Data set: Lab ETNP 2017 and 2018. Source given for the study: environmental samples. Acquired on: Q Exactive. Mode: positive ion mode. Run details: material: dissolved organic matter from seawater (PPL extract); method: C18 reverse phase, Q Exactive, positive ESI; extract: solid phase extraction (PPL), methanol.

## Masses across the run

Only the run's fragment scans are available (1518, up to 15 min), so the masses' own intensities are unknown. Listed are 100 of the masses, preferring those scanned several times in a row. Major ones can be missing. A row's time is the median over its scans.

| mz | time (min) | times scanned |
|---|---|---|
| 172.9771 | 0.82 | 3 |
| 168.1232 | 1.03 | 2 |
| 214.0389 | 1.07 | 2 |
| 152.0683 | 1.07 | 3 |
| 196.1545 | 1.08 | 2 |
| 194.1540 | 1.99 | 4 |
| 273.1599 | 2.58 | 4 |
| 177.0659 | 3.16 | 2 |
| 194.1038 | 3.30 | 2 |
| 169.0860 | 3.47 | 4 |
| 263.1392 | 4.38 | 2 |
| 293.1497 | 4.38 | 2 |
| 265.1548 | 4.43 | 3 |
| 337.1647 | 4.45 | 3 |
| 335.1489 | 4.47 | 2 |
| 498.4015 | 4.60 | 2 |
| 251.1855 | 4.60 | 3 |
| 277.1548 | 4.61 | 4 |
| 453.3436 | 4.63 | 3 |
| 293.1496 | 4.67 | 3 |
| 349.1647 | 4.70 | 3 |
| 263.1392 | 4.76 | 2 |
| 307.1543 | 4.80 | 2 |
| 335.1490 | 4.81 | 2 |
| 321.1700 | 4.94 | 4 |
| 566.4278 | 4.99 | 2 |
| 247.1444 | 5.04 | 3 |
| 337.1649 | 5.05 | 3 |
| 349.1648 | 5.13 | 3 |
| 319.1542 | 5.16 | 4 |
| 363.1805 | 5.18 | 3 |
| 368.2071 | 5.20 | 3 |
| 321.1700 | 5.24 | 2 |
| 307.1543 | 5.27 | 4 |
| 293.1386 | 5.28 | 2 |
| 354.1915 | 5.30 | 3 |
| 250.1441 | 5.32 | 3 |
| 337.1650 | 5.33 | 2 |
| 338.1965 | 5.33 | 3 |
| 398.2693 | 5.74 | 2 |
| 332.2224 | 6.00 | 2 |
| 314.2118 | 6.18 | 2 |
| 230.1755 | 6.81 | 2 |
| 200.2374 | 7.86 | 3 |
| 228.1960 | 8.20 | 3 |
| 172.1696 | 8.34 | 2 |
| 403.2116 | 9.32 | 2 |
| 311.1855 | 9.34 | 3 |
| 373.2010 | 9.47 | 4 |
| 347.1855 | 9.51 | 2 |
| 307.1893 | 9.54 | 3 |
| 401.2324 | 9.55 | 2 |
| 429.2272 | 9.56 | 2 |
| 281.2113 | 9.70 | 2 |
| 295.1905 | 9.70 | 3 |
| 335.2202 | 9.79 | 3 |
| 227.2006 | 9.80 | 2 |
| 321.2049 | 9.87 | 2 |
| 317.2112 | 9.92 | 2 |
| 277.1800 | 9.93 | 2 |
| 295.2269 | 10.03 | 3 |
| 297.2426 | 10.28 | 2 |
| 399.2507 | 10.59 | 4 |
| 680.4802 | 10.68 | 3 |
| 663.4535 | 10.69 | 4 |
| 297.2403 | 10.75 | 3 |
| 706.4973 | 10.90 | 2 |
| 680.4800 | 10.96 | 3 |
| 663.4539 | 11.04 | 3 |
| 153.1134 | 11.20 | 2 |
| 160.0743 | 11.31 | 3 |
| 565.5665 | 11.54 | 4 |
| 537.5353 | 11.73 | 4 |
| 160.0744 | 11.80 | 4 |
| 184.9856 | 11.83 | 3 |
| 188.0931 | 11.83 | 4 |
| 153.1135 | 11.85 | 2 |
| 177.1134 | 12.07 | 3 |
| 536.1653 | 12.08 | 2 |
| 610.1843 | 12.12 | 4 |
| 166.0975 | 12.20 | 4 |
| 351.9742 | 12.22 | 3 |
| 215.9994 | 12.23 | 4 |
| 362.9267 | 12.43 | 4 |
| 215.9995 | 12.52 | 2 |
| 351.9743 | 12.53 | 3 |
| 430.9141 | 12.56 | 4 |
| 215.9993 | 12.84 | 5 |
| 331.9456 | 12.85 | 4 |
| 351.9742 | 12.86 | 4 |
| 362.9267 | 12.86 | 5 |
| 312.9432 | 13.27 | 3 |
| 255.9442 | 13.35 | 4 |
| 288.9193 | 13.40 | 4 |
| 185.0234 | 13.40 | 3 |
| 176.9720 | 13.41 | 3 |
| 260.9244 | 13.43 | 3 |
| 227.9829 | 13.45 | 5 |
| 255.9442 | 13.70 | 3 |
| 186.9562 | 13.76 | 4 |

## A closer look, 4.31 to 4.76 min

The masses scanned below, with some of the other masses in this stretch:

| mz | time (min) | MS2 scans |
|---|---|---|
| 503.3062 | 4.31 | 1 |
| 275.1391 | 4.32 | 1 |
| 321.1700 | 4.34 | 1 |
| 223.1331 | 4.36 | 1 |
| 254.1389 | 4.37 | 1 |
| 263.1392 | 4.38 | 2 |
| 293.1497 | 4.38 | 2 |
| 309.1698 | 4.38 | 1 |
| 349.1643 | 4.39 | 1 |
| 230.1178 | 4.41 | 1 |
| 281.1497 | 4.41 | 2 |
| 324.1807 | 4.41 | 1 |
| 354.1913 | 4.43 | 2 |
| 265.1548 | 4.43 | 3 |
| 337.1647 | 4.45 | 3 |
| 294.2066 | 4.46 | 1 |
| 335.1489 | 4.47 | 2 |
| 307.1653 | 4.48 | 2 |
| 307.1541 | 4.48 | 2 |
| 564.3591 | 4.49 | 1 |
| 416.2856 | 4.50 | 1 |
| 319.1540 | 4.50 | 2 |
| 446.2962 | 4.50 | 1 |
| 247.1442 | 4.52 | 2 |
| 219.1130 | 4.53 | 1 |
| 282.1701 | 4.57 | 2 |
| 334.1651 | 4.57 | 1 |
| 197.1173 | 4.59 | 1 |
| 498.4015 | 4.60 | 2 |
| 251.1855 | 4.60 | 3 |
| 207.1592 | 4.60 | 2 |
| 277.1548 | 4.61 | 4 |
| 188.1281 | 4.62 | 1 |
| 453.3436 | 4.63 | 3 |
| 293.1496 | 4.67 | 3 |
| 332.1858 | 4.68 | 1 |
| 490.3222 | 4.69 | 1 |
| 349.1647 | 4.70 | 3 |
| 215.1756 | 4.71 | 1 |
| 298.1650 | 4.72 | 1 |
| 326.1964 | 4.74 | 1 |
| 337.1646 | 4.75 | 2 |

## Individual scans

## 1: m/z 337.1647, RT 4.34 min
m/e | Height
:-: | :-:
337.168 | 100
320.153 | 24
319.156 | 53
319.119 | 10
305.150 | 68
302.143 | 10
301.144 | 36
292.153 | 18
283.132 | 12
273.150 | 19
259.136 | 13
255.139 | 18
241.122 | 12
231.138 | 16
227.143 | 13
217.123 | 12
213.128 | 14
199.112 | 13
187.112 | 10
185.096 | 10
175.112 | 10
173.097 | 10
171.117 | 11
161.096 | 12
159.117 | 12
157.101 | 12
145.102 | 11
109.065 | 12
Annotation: Neutral losses: 2 H2O to 301.144, 3 H2O to 283.132, CH2O2 + H2O to 273.150, C6H12O6 to 157.101. Low-mass fragments fit 171.117 C13H15+, 159.117 C12H15+, 157.101 C12H13+, 145.102 C11H13+, 109.065 C7H9O+.

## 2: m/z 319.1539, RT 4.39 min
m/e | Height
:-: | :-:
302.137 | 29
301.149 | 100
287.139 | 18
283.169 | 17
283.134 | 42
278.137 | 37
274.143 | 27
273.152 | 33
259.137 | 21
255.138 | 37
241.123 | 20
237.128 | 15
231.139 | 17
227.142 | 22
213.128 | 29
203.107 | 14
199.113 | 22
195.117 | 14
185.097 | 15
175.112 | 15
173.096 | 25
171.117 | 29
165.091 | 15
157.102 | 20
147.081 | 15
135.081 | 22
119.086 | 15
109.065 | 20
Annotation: Neutral losses: 2 H2O to 283.134, CH2O2 + H2O to 255.138, C6H10O4 to 173.096, C6H10O5 to 157.102. Low-mass fragments fit 171.117 C13H15+, 165.091 C10H13O2+, 157.102 C12H13+, 135.081 C9H11O+, 119.086 C9H11+, 109.065 C7H9O+.

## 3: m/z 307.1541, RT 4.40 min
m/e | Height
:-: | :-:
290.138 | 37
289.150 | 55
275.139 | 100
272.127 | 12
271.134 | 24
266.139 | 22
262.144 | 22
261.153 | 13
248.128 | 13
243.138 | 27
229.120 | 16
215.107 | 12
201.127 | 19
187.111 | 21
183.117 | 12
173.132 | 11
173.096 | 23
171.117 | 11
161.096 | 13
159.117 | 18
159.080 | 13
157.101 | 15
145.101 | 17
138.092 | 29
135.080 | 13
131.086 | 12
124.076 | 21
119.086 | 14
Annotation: Neutral losses: 2 H2O to 271.134, CH2O2 + H2O to 243.138, C6H10O4 to 161.096, C6H10O5 to 145.101. Low-mass fragments fit 173.132 C13H17+, 171.117 C13H15+, 159.117 C12H15+, 157.101 C12H13+, 145.101 C11H13+, 138.092 C8H12NO+, 131.086 C10H11+, 124.076 C7H10NO+, 119.086 C9H11+.

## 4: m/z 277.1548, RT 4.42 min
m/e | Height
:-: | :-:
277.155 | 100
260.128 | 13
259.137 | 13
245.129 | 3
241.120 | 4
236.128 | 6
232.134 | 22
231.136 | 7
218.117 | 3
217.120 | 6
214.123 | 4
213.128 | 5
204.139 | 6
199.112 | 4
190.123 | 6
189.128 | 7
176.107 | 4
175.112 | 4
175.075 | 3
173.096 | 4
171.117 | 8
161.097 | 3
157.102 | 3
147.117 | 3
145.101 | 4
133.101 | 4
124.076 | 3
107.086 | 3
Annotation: Tentative composition C15H21N2O3+.
Peaks:
- 277.155 C15H21N2O3+ (precursor)
- 260.128 C15H18NO3+ loss of NH3
- 245.129 C14H17N2O2+ loss of CH4O
- 236.128 C13H18NO3+ loss of C2H3N
- 232.134 C14H18NO2+ loss of CH3NO
- 218.117 C13H16NO2+ loss of C2H5NO
- 214.123 C14H16NO+ loss of CH5NO2
- 204.139 C13H18NO+ loss of C2H3NO2
- 199.112 C14H15O+ loss of CH6N2O2
- 190.123 C12H16NO+ loss of C3H5NO2
- 189.128 C13H17O+ loss of C2H4N2O2
- 176.107 C11H14NO+
- 175.112 C12H15O+
- 175.075 C11H11O2+
- 173.096 C12H13O+
- 171.117 C13H15+
- 161.097 C11H13O+
- 157.102 C12H13+
- 147.117 C11H15+
- 145.101 C11H13+
- 133.101 C10H13+
- 124.076 C7H10NO+
- 107.086 C8H11+

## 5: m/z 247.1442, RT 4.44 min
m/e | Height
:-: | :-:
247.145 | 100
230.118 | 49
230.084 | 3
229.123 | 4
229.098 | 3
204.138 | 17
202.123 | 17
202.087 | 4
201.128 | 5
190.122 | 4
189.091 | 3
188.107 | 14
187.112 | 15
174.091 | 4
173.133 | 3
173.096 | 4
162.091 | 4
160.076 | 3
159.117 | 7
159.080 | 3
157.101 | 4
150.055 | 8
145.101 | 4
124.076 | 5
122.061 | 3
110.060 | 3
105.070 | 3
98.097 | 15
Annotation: Ion formula C14H19N2O2+; adduct and structure open.
Peaks:
- 247.145 C14H19N2O2+ (precursor)
- 230.118 C14H16NO2+ loss of NH3
- 204.138 C13H18NO+ loss of HNCO
- 202.123 C13H16NO+ loss of CH3NO
- 202.087 C12H12NO2+ loss of C2H7N
- 190.122 C12H16NO+ loss of C2H3NO
- 189.091 C12H13O2+ loss of C2H6N2
- 188.107 C12H14NO+ loss of C2H5NO
- 187.112 C13H15O+ loss of CH4N2O
- 174.091 C11H12NO+ loss of C3H7NO
- 173.133 C13H17+ loss of CH2N2O2
- 173.096 C12H13O+ loss of C2H6N2O
- 162.091 C10H12NO+ loss of C4H7NO
- 160.076 C10H10NO+ loss of C4H9NO
- 159.117 C12H15+ loss of C2H4N2O2
- 159.080 C11H11O+ loss of C3H8N2O
- 157.101 C12H13+ loss of C2H6N2O2
- 150.055 C8H8NO2+ loss of C6H11N
- 145.101 C11H13+
- 124.076 C7H10NO+
- 122.061 C7H8NO+
- 110.060 C6H8NO+
- 105.070 C8H9+
- 98.097 C6H12N+

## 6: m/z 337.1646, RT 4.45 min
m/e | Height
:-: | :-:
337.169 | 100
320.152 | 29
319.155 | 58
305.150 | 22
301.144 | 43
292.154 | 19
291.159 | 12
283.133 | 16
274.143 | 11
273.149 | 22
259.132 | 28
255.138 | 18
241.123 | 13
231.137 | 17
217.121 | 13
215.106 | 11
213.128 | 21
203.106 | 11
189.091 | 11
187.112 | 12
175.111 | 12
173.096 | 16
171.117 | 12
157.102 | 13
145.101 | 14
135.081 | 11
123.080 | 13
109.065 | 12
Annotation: Neutral losses: H2O to 319.155, 2 H2O to 301.144, 3 H2O to 283.133, CH2O2 + H2O to 273.149. Low-mass fragments fit 171.117 C13H15+, 157.102 C12H13+, 145.101 C11H13+, 135.081 C9H11O+, 109.065 C7H9O+.

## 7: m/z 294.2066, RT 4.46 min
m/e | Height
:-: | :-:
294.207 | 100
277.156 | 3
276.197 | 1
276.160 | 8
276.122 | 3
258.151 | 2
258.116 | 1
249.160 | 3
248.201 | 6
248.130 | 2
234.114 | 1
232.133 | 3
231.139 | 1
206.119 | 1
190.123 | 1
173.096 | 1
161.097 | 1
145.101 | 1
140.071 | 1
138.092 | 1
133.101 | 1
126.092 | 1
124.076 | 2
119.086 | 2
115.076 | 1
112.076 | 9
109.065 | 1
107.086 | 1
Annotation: Ion formula C17H28NO3+; adduct and structure open.
Peaks:
- 294.207 C17H28NO3+ (precursor)
- 276.197 C17H26NO2+ loss of H2O
- 248.201 C16H26NO+ loss of CH2O2
- 232.133 C14H18NO2+
- 231.139 C15H19O2+
- 190.123 C12H16NO+
- 161.097 C11H13O+
- 145.101 C11H13+
- 140.071 C7H10NO2+
- 138.092 C8H12NO+
- 133.101 C10H13+
- 126.092 C7H12NO+
- 124.076 C7H10NO+
- 119.086 C9H11+
- 115.076 C6H11O2+
- 112.076 C6H10NO+
- 109.065 C7H9O+
- 107.086 C8H11+

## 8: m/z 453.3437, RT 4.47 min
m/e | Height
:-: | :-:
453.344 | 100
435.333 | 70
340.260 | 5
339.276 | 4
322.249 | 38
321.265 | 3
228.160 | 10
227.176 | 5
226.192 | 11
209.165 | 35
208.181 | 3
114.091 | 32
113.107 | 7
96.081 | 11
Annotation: Ion formula C24H45N4O4+; adduct and structure open.
Peaks:
- 453.344 C24H45N4O4+ (precursor)
- 435.333 C24H43N4O3+ loss of H2O
- 340.260 C18H34N3O3+
- 339.276 C18H35N4O2+
- 322.249 C18H32N3O2+
- 321.265 C18H33N4O+
- 228.160 C12H22NO3+
- 227.176 C12H23N2O2+
- 226.192 C12H24N3O+
- 209.165 C12H21N2O+
- 114.091 C6H12NO+
- 113.107 C6H13N2+
- 96.081 C6H10N+

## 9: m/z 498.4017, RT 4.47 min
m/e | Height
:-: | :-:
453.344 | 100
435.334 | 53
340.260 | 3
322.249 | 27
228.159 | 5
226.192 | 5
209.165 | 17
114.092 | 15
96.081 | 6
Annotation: Neutral losses: C2H7N to 453.344. Low-mass fragments fit 114.092 C6H12NO+, 96.081 C6H10N+.

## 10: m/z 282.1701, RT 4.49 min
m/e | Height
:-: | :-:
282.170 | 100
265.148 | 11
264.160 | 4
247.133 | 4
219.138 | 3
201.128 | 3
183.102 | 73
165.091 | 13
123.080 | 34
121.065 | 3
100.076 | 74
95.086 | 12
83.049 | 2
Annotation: Ion formula C15H24NO4+; adduct and structure open.
Peaks:
- 282.170 C15H24NO4+ (precursor)
- 264.160 C15H22NO3+ loss of H2O
- 247.133 C15H19O3+ loss of H2O + NH3
- 219.138 C14H19O2+ loss of CH5NO2
- 201.128 C14H17O+
- 183.102 C10H15O3+ loss of C5H9NO
- 165.091 C10H13O2+
- 123.080 C8H11O+
- 121.065 C8H9O+
- 100.076 C5H10NO+
- 95.086 C7H11+

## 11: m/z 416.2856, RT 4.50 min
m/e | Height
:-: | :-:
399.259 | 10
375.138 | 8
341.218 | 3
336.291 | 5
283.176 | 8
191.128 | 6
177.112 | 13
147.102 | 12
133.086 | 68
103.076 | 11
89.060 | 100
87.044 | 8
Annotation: Likely formula C18H38O9 ([M+NH4]+, ion C18H42NO9+). Likely class: Organooxygen compounds.
Peaks:
- 399.259 C18H39O9+ loss of NH3
- 283.176 C12H27O7+
- 191.128 C9H19O4+
- 177.112 C8H17O4+
- 147.102 C7H15O3+
- 133.086 C6H13O3+
- 103.076 C5H11O2+
- 89.060 C4H9O2+
- 87.044 C4H7O2+
Chance of each structure for C18H38O9 [M+NH4]+:
- CC(O)COC(C)COCCOCCOCCOCCOCCOCCO (in silico), p=13%
- COCCOCCOCCOCCOCCOCCOCCOCCCO, p=5%
- COCCOCCOCCOCCOCCOCCOCCOCCOC, p=5%
- CC(CO)OCC(C)OCCOCCOCCOCCOCCOCCO (in silico), p=3%
- something else, p=74%

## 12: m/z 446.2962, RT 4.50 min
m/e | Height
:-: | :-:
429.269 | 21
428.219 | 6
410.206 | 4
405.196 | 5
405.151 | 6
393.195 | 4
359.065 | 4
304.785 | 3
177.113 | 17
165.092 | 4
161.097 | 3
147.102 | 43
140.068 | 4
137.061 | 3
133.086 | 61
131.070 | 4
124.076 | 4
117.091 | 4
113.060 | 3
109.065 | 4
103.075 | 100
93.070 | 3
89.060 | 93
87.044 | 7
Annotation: Likely formula C19H40O10 ([M+NH4]+, ion C19H44NO10+). Likely class: Organooxygen compounds.
Peaks:
- 429.269 C19H41O10+ loss of NH3
- 177.113 C8H17O4+
- 165.092 C10H13O2+
- 147.102 C7H15O3+
- 133.086 C6H13O3+
- 131.070 C6H11O3+
- 117.091 C6H13O2+
- 109.065 C7H9O+
- 103.075 C5H11O2+
- 89.060 C4H9O2+
- 87.044 C4H7O2+
Chance of each structure for C19H40O10 [M+NH4]+:
- nonaethylene glycol monomethyl ether, COCCOCCOCCOCCOCCOCCOCCOCCOCCO, p=50%
- something else, p=50%

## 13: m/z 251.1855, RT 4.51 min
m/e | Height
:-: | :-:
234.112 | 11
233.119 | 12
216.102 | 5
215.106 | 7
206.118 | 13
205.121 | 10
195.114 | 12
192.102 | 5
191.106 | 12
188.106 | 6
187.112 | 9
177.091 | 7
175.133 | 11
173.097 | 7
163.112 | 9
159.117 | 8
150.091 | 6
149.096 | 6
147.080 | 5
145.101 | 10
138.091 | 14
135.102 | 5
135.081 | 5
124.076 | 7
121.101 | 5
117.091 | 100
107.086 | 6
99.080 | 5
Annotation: Likely formula C12H26O5 ([M+H]+, ion C12H27O5+).
Peaks:
- 175.133 C9H19O3+ loss of C3H8O2
- 163.112 C11H15O+
- 149.096 C10H13O+
- 135.102 C6H15O3+
- 135.081 C9H11O+
- 121.101 C9H13+
- 117.091 C6H13O2+
- 107.086 C8H11+
- 99.080 C6H11O+

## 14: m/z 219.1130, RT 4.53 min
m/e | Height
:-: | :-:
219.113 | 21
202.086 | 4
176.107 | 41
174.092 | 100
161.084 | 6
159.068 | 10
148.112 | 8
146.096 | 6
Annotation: Likely formula C12H14N2O2 ([M+H]+, ion C12H15N2O2+). Likely class: Indoles and derivatives.
Peaks:
- 219.113 C12H15N2O2+ (precursor)
- 176.107 C11H14NO+ loss of HNCO
- 174.092 C11H12NO+ loss of CH3NO
- 159.068 C10H9NO+•
- 148.112 C10H14N+ loss of C2HNO2
- 146.096 C10H12N+ loss of C2H3NO2

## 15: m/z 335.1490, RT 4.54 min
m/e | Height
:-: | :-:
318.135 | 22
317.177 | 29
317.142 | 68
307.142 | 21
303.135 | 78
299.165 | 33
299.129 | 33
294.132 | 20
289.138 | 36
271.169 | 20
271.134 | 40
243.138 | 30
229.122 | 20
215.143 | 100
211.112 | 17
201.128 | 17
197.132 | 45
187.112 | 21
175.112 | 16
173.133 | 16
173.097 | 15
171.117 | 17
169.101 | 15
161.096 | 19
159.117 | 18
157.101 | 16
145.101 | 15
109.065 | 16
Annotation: Neutral losses: 2 H2O to 299.129, CH2O2 + H2O to 271.134, C6H10O5 to 173.097, C6H8O6 to 159.117. Low-mass fragments fit 173.133 C13H17+, 171.117 C13H15+, 169.101 C13H13+, 159.117 C12H15+, 157.101 C12H13+, 145.101 C11H13+, 109.065 C7H9O+.

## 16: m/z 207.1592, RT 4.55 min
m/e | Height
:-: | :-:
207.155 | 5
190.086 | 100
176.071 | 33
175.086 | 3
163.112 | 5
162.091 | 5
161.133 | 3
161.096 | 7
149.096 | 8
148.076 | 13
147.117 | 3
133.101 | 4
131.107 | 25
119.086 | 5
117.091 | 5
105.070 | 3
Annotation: Tentative composition C10H23O4+. Much of the strong signal is not assigned to this ion.

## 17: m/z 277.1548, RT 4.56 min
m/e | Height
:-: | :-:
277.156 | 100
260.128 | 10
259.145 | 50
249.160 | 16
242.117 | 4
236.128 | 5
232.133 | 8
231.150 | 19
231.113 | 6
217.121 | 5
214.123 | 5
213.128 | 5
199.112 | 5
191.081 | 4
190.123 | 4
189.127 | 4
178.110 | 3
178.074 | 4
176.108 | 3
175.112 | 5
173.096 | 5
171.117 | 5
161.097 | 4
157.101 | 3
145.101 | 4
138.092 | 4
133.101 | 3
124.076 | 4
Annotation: Likely formula C15H20N2O3 ([M+H]+, ion C15H21N2O3+).
Peaks:
- 277.156 C15H21N2O3+ (precursor)
- 260.128 C15H18NO3+ loss of NH3
- 259.145 C15H19N2O2+ loss of H2O
- 249.160 C14H21N2O2+ loss of CO
- 242.117 C15H16NO2+ loss of H2O + NH3
- 236.128 C13H18NO3+ loss of C2H3N
- 232.133 C14H18NO2+ loss of CH3NO
- 231.150 C14H19N2O+ loss of CH2O2
- 231.113 C13H15N2O2+ loss of C2H6O
- 214.123 C14H16NO+ loss of CH5NO2
- 199.112 C14H15O+ loss of CH6N2O2
- 191.081 C10H11N2O2+ loss of C5H10O
- 190.123 C12H16NO+ loss of C3H5NO2
- 189.127 C13H17O+ loss of C2H4N2O2
- 176.108 C11H14NO+
- 175.112 C12H15O+
- 173.096 C12H13O+
- 171.117 C13H15+
- 161.097 C11H13O+
- 157.101 C12H13+
- 145.101 C11H13+
- 138.092 C8H12NO+
- 133.101 C10H13+
- 124.076 C7H10NO+

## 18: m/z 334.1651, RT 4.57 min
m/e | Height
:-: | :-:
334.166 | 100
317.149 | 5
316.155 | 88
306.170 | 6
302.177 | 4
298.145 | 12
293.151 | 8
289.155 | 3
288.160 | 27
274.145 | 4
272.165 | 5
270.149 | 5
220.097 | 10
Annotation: Likely formula C18H23NO5 ([M+H]+, ion C18H24NO5+).
Peaks:
- 334.166 C18H24NO5+ (precursor)
- 316.155 C18H22NO4+ loss of H2O
- 306.170 C17H24NO4+ loss of CO
- 298.145 C18H20NO3+ loss of 2 H2O
- 288.160 C17H22NO3+ loss of CH2O2
- 274.145 C16H20NO3+ loss of C2H4O2
- 272.165 C17H22NO2+ loss of CH2O3
- 270.149 C17H20NO2+ loss of CH2O2 + H2O
- 220.097 C12H14NO3+

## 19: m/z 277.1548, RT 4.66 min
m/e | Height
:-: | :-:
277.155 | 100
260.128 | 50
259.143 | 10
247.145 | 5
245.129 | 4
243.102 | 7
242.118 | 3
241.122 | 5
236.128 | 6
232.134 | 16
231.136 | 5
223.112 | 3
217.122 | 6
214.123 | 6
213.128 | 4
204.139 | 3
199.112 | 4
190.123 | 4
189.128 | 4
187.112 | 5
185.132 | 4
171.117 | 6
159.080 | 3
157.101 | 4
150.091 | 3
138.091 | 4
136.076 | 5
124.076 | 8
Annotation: Tentative composition C15H21N2O3+.
Peaks:
- 277.155 C15H21N2O3+ (precursor)
- 260.128 C15H18NO3+ loss of NH3
- 247.145 C14H19N2O2+ loss of CH2O
- 245.129 C14H17N2O2+ loss of CH4O
- 242.118 C15H16NO2+ loss of H2O + NH3
- 236.128 C13H18NO3+ loss of C2H3N
- 232.134 C14H18NO2+ loss of CH3NO
- 217.122 C14H17O2+ loss of CH4N2O
- 214.123 C14H16NO+ loss of CH5NO2
- 204.139 C13H18NO+ loss of C2H3NO2
- 199.112 C14H15O+ loss of CH6N2O2
- 190.123 C12H16NO+ loss of C3H5NO2
- 189.128 C13H17O+ loss of C2H4N2O2
- 187.112 C13H15O+ loss of C2H6N2O2
- 185.132 C14H17+ loss of CH4N2O3
- 171.117 C13H15+
- 159.080 C11H11O+
- 157.101 C12H13+
- 150.091 C9H12NO+
- 138.091 C8H12NO+
- 136.076 C8H10NO+
- 124.076 C7H10NO+

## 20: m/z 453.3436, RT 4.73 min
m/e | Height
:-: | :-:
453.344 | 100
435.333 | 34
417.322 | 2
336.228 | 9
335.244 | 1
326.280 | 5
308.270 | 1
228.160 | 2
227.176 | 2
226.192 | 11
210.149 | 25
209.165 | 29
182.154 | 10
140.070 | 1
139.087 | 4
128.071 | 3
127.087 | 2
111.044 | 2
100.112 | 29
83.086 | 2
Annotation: Ion formula C24H45N4O4+; adduct and structure open. Likely class: Lactams.
Peaks:
- 453.344 C24H45N4O4+ (precursor)
- 435.333 C24H43N4O3+ loss of H2O
- 417.322 C24H41N4O2+ loss of 2 H2O
- 336.228 C18H30N3O3+
- 335.244 C18H31N4O2+
- 326.280 C18H36N3O2+
- 308.270 C18H34N3O+
- 228.160 C12H22NO3+
- 227.176 C12H23N2O2+
- 226.192 C12H24N3O+
- 210.149 C12H20NO2+
- 209.165 C12H21N2O+
- 182.154 C11H20NO+
- 140.070 C7H10NO2+
- 139.087 C7H11N2O+
- 128.071 C6H10NO2+
- 127.087 C6H11N2O+
- 111.044 C6H7O2+
- 100.112 C6H14N+
- 83.086 C6H11+

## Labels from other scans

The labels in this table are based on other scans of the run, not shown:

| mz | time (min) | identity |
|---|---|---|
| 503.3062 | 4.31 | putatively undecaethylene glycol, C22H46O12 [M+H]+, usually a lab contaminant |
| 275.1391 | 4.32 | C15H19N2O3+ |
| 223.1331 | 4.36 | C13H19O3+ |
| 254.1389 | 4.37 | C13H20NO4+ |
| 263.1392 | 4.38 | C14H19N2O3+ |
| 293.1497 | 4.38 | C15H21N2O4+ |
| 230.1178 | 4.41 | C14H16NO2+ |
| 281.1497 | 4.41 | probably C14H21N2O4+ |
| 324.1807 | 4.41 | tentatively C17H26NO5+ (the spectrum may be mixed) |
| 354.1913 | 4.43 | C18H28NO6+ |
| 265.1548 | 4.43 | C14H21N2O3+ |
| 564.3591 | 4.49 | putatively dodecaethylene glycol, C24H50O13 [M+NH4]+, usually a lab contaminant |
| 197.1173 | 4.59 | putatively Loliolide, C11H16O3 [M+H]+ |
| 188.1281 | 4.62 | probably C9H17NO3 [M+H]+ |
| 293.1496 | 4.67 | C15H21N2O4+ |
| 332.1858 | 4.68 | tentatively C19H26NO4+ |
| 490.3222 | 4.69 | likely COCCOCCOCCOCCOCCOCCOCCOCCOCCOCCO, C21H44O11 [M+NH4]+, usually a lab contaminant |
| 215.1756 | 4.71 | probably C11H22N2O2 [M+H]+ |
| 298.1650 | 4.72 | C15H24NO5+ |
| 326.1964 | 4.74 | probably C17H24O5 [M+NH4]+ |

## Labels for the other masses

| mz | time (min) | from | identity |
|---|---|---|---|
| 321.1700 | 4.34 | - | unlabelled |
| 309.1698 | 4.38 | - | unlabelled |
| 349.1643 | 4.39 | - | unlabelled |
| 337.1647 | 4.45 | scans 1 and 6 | unlabelled |
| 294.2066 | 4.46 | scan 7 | C17H28NO3+ |
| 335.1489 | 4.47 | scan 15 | unlabelled |
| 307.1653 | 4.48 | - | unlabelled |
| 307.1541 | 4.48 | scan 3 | unlabelled |
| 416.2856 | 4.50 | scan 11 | probably C18H38O9 [M+NH4]+ |
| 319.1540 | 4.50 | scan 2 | unlabelled |
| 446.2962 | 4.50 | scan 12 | probably C19H40O10 [M+NH4]+ |
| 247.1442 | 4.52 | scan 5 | C14H19N2O2+ |
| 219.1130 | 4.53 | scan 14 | probably C12H14N2O2 [M+H]+ |
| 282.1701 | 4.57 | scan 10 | C15H24NO4+ |
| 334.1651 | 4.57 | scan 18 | probably C18H23NO5 [M+H]+ |
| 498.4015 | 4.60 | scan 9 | unlabelled |
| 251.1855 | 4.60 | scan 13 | probably C12H26O5 [M+H]+ |
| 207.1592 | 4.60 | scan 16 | tentatively C10H23O4+ (the spectrum may be mixed) |
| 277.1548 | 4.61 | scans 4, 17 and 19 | probably C15H20N2O3 [M+H]+ |
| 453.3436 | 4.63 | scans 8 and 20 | C24H45N4O4+ |
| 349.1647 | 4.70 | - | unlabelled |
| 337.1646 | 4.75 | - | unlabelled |